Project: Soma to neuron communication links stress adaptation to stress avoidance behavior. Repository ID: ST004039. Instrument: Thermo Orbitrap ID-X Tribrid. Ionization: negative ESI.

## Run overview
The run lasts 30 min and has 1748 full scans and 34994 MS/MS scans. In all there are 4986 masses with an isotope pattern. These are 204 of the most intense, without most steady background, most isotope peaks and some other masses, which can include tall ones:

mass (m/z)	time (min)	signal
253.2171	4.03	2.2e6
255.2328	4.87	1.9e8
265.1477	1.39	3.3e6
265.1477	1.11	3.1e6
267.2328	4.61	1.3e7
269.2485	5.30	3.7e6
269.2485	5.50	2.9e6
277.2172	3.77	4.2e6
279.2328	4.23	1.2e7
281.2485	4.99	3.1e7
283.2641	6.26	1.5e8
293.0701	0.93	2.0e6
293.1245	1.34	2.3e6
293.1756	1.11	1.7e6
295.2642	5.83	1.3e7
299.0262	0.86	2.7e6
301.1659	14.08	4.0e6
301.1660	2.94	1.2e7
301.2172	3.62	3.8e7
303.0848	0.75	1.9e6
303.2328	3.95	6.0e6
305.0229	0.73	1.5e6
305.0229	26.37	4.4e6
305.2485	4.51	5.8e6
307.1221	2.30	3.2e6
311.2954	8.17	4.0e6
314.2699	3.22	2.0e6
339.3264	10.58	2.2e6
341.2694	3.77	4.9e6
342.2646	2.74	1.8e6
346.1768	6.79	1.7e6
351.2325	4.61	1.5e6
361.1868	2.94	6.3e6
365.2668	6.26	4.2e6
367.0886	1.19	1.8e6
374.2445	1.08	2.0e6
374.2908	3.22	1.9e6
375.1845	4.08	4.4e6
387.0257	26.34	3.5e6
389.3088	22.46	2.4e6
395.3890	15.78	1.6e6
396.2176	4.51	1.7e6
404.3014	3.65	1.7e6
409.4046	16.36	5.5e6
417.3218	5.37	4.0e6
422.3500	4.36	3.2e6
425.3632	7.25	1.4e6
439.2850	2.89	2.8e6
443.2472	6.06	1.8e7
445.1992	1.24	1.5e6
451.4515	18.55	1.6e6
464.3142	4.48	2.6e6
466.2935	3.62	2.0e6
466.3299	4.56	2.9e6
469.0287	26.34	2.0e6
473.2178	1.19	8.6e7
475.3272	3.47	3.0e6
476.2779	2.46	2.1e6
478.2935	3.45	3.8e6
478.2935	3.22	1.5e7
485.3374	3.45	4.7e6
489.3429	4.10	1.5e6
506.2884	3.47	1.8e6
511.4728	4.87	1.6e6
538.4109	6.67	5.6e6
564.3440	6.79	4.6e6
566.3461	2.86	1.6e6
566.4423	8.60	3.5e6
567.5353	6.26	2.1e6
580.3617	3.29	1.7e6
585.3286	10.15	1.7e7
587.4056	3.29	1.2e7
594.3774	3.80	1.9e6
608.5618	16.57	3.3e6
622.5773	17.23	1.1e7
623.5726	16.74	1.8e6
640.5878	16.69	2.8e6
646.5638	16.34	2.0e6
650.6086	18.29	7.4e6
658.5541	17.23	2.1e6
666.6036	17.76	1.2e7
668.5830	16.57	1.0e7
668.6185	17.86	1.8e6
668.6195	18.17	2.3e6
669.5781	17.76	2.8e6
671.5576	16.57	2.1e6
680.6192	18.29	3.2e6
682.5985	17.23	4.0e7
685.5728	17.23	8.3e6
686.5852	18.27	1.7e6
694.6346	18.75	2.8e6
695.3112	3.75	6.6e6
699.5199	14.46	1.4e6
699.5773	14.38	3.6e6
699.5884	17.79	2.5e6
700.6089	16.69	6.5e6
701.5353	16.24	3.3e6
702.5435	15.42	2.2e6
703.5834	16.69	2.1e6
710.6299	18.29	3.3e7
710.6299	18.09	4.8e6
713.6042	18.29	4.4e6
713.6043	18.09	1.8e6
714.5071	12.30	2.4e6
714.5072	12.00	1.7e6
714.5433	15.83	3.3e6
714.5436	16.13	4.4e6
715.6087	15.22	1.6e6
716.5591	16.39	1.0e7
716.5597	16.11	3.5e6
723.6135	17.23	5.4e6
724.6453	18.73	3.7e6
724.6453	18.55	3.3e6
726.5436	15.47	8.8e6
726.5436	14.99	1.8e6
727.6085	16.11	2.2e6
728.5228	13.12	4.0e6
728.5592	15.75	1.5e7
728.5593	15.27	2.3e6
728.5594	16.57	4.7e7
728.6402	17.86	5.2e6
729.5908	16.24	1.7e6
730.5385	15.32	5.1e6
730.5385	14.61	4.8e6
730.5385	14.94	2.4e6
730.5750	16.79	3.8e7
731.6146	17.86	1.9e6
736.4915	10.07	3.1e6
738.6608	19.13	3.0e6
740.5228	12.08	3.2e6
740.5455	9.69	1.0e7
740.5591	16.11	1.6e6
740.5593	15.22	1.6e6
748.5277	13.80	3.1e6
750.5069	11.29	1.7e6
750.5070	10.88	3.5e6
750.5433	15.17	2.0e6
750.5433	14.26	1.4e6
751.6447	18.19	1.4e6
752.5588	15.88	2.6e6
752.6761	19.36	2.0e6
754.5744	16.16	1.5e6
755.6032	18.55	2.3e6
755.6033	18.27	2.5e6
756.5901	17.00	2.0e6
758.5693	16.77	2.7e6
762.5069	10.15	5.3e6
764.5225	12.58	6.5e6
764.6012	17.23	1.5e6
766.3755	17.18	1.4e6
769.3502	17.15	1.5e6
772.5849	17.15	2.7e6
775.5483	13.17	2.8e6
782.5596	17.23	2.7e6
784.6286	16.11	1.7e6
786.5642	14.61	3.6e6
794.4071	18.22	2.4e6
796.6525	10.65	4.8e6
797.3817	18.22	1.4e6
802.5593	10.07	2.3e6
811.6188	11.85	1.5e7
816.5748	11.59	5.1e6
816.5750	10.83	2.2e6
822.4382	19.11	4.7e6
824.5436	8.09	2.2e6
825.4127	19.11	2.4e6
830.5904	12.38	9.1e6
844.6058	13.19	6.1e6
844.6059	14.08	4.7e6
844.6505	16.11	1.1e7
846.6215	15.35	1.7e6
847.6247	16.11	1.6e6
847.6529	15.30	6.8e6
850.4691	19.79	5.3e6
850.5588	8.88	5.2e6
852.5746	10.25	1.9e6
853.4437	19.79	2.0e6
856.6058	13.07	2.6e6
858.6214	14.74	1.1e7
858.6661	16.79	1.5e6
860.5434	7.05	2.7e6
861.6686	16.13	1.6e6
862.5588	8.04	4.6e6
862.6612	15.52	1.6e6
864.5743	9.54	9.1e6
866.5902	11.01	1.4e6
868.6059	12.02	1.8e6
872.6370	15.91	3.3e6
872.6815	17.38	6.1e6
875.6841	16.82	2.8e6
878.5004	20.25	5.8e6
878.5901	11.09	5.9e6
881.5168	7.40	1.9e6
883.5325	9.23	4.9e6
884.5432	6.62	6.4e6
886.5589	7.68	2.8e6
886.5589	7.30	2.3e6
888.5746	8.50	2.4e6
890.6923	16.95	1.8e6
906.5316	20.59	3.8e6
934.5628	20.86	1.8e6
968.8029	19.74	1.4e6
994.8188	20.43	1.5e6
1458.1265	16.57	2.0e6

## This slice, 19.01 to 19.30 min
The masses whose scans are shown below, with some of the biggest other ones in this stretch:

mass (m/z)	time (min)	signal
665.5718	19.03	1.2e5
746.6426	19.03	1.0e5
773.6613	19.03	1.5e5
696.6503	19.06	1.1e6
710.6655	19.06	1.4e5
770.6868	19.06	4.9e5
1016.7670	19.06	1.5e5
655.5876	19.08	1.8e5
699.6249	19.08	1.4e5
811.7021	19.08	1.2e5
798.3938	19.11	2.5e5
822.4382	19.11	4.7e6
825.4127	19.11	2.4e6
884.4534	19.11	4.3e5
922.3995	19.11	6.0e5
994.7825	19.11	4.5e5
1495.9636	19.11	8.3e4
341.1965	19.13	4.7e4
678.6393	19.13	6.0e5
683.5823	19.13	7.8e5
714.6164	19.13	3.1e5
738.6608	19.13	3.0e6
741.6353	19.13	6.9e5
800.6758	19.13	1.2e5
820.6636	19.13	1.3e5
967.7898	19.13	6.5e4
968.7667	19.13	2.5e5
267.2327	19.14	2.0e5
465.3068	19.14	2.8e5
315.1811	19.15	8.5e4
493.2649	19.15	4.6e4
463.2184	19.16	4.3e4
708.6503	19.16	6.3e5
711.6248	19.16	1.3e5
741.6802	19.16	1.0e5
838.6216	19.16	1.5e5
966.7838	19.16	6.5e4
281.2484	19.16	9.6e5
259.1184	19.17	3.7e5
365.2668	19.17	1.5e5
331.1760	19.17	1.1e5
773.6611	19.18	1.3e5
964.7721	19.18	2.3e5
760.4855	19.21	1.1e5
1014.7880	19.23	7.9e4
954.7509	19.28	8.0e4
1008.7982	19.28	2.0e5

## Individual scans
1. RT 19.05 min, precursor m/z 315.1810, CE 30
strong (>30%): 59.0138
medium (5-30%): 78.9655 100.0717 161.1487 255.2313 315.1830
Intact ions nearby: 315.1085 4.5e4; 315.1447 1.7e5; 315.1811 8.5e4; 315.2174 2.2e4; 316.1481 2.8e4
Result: Tentative composition C16H27O6-. (p = 0.61) The spectrum may be mixed.
Peak assignments: 59.0138 C2H3O2-; 315.1830 C16H27O6- precursor

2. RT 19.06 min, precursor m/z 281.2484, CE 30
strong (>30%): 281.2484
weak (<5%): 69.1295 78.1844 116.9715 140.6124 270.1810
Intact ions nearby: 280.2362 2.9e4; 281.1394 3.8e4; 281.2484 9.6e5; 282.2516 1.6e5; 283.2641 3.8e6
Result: Tentative composition C18H33O2-. This scan alone may not settle the call.

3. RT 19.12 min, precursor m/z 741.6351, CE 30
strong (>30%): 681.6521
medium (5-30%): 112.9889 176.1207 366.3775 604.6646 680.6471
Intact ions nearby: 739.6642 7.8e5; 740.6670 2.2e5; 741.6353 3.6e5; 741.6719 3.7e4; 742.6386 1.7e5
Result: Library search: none. Formula candidates: C43H85N2O7-, score 0.21.

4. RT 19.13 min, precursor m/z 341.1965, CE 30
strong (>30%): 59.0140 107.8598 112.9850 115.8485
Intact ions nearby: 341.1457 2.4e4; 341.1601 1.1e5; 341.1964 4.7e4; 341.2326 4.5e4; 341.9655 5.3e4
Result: Tentative composition C18H29O6-. The spectrum may be mixed.

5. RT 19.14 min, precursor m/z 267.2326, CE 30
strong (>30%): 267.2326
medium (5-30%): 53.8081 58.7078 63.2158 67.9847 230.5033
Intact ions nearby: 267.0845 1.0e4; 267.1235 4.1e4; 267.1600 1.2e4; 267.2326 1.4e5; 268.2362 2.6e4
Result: Tentative composition C17H31O2-. Possibly formed in the source.

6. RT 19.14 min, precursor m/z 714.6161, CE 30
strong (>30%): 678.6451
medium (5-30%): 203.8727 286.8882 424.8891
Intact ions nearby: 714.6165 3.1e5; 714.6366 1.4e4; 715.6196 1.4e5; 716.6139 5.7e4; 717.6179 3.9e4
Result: Composition C43H85ClNO4-; not identified further. Another ion of the same compound would help confirm this.

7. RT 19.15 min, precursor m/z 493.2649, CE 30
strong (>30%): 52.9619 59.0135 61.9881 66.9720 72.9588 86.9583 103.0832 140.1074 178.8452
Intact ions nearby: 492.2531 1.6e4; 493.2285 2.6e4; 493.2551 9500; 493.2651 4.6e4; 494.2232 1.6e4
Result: Tentative composition C23H41O11-. Another ion of the same compound would help confirm this. Much of the strong signal is not assigned to this ion. The spectrum may be mixed.

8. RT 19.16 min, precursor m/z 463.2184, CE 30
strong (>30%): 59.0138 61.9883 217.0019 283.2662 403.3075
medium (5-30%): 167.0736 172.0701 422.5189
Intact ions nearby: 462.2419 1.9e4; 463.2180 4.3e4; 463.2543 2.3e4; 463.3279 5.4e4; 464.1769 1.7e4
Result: Composition C21H35O11-; not identified further. Another ion of the same compound would help confirm this. Much of the strong signal is not assigned to this ion. The spectrum may be mixed.

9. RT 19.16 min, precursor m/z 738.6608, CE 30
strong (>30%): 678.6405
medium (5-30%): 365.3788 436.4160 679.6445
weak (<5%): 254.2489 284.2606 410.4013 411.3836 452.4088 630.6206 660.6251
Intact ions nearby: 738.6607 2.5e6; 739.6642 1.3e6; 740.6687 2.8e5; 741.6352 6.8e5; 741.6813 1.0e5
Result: Likely formula C43H85NO4 ([M+CH3COO]-, ion C45H88NO6-). (p = 0.99). Likely class: Sphingolipids.
Peak assignments: 254.2489 C16H32NO-; 365.3788 C25H49O-; 436.4160 C28H54NO2-; 630.6206 C42H80NO2-; 678.6405 C43H84NO4-

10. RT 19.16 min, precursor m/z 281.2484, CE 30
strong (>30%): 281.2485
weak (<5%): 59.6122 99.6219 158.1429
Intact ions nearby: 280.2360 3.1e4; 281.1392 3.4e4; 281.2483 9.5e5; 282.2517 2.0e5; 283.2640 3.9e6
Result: Tentative composition C18H33O2-. This scan alone may not settle the call.

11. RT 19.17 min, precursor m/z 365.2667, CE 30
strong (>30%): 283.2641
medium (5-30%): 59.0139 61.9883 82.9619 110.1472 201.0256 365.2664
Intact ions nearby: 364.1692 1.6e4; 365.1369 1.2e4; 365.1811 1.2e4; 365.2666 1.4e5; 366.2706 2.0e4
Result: Tentative composition C20H38NaO4-. Another ion of the same compound would help confirm this. (p = 0.79).
Peak assignments: 59.0139 C2H3O2-; 283.2641 C18H35O2-; 365.2664 C20H38NaO4- precursor

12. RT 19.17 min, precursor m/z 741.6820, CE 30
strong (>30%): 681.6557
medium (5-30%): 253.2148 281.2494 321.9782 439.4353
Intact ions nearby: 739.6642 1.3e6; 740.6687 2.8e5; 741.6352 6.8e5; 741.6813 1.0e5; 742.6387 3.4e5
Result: Tentative composition C45H90NO6-. What was isolated is the M+1 isotope of that ion. The spectrum may be mixed.

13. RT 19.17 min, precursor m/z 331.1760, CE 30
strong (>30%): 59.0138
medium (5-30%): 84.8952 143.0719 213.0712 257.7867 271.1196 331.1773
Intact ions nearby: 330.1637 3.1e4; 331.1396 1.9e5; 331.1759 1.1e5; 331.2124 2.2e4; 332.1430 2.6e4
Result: Composition C16H27O7-; not identified further. This scan alone may not settle the call. (p = 0.96) The spectrum may be mixed.
Peak assignments: 59.0138 C2H3O2-; 143.0719 C7H11O3-; 271.1196 C13H19O6-; 331.1773 C16H27O7- precursor

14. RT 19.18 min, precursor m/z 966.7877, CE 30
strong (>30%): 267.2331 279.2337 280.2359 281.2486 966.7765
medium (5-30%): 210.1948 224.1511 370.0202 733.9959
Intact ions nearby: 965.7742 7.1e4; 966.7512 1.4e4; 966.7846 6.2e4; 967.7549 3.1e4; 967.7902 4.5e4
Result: Likely formula C57H110NO8P ([M-H]-, ion C57H109NO8P-). (p = 0.85). Likely class: Glycerophospholipids.
Ranked candidates for C57H110NO8P [M-H]-: CCCCCCCCC=CCCCCCCCC(=O)OC(COC=CCCCCCCCCCCCCCCCC)COP(=O)(O)OCCNC(=O)CCCCCCCCCCCCCCC 0.06; CCCCCCC=CCCCCCCCCCC(=O)OC(COC=CCCCCCCCCCCCCCC)COP(=O)(O)OCCNC(=O)CCCCCCCCCCCCCCCCC 0.04; something else 0.90
Peak assignments: 224.1511 C9H22NO5-; 267.2331 C17H31O2-; 279.2337 C18H31O2-; 281.2486 C18H33O2-

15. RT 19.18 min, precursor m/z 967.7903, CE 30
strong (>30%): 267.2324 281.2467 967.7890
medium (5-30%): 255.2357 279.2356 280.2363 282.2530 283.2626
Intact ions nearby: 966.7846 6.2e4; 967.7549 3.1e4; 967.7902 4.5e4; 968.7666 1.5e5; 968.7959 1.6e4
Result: Tentative composition C57H109NO8P-. What was isolated is the M+1 isotope of that ion.

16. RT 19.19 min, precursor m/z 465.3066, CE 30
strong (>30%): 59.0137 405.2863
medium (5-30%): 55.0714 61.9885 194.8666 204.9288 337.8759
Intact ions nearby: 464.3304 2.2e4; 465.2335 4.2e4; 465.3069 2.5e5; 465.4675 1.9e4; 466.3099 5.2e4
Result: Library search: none. Formula candidates: C24H41N4O5-, score 0.09. Losses from the precursor: C2H4O2 to 405.2863.

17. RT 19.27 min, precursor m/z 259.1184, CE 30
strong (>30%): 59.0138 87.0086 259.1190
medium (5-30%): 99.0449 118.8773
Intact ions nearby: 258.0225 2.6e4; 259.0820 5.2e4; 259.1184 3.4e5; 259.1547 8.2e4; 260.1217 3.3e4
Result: Composition C12H19O6-; not identified further. (p = 0.99).
Peak assignments: 59.0138 C2H3O2-; 87.0086 C3H3O3-; 99.0449 C5H7O2-; 259.1190 C12H19O6- precursor

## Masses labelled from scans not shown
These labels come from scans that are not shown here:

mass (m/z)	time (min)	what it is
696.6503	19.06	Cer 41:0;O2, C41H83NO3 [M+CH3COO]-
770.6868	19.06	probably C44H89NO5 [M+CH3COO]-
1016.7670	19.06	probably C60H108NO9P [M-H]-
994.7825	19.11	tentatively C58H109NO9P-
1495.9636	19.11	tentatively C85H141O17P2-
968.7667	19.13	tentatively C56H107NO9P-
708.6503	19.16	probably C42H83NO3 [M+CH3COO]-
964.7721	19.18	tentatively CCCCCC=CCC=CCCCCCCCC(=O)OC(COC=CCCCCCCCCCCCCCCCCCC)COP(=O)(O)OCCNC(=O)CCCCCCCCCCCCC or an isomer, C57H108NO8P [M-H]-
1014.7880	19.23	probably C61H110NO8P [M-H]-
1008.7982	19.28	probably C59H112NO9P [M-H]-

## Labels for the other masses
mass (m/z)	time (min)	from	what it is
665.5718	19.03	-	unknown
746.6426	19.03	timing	probably [M+Cl]- of the molecule that gives 770.6868 (C44H89NO5)
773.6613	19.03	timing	probably [M+NO3]- of the molecule that gives 770.6868 (C44H89NO5)
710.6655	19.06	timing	probably [M-H]- of the molecule that gives 770.6868 (C44H89NO5)
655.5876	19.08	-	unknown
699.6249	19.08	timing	probably [M+NO3]- of the molecule that gives 696.6503 (Cer 41:0;O2)
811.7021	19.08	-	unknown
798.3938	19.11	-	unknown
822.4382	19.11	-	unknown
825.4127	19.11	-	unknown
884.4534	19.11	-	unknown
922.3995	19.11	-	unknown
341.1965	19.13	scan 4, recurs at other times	tentatively C18H29O6- (the spectrum may be mixed) (perhaps background, or a peak's tail)
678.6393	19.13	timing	probably [M-H]- of the molecule that gives 738.6608 (C43H85NO4)
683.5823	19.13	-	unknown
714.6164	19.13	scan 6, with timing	probably [M+Cl]- of the molecule that gives 738.6608 (C43H85NO4)
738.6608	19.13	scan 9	probably C43H85NO4 [M+CH3COO]-
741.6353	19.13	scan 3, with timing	probably [M+NO3]- of the molecule that gives 738.6608 (C43H85NO4)
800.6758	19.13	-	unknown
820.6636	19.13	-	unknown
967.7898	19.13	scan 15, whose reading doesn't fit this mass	unknown
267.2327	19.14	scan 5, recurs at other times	tentatively C17H31O2- (perhaps background, or a peak's tail)
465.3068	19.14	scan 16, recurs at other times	unknown (perhaps background, or a peak's tail)
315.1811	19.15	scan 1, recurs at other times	tentatively C16H27O6- (the spectrum may be mixed) (perhaps background, or a peak's tail)
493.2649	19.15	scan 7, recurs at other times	tentatively C23H41O11- (the spectrum may be mixed) (perhaps background, or a peak's tail)
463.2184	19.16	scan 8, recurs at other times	probably C21H35O11- (the spectrum may be mixed) (perhaps background, or a peak's tail)
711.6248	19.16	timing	probably [M+NO3]- of the molecule that gives 708.6503 (C42H83NO3)
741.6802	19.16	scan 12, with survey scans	probably an isotope peak of 738.6608
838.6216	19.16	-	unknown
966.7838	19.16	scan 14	probably C57H110NO8P [M-H]-
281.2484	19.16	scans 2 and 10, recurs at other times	tentatively C18H33O2- (perhaps background, or a peak's tail)
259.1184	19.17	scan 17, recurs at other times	C12H19O6- (perhaps background, or a peak's tail)
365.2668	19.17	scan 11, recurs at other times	tentatively C20H38NaO4- (perhaps background, or a peak's tail)
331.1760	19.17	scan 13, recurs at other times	probably C16H27O7- (the spectrum may be mixed) (perhaps background, or a peak's tail)
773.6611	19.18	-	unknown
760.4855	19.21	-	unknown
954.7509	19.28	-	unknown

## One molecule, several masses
- At 19.06 min, 2 masses probably come from one molecule, Cer 41:0;O2 (C41H83NO3): 696.6503 [M+CH3COO]- and 699.6249 [M+NO3]-.
- At 19.06 min, 4 masses probably come from one molecule, C44H89NO5: 770.6868 [M+CH3COO]-, 710.6655 [M-H]-, 746.6426 [M+Cl]- and 773.6613 [M+NO3]-.
- At 19.13 min, 4 masses probably come from one molecule, C43H85NO4: 738.6608 [M+CH3COO]-, 678.6393 [M-H]-, 714.6164 [M+Cl]- and 741.6353 [M+NO3]-.
- At 19.16 min, 2 masses probably come from one molecule, C42H83NO3: 708.6503 [M+CH3COO]- and 711.6248 [M+NO3]-.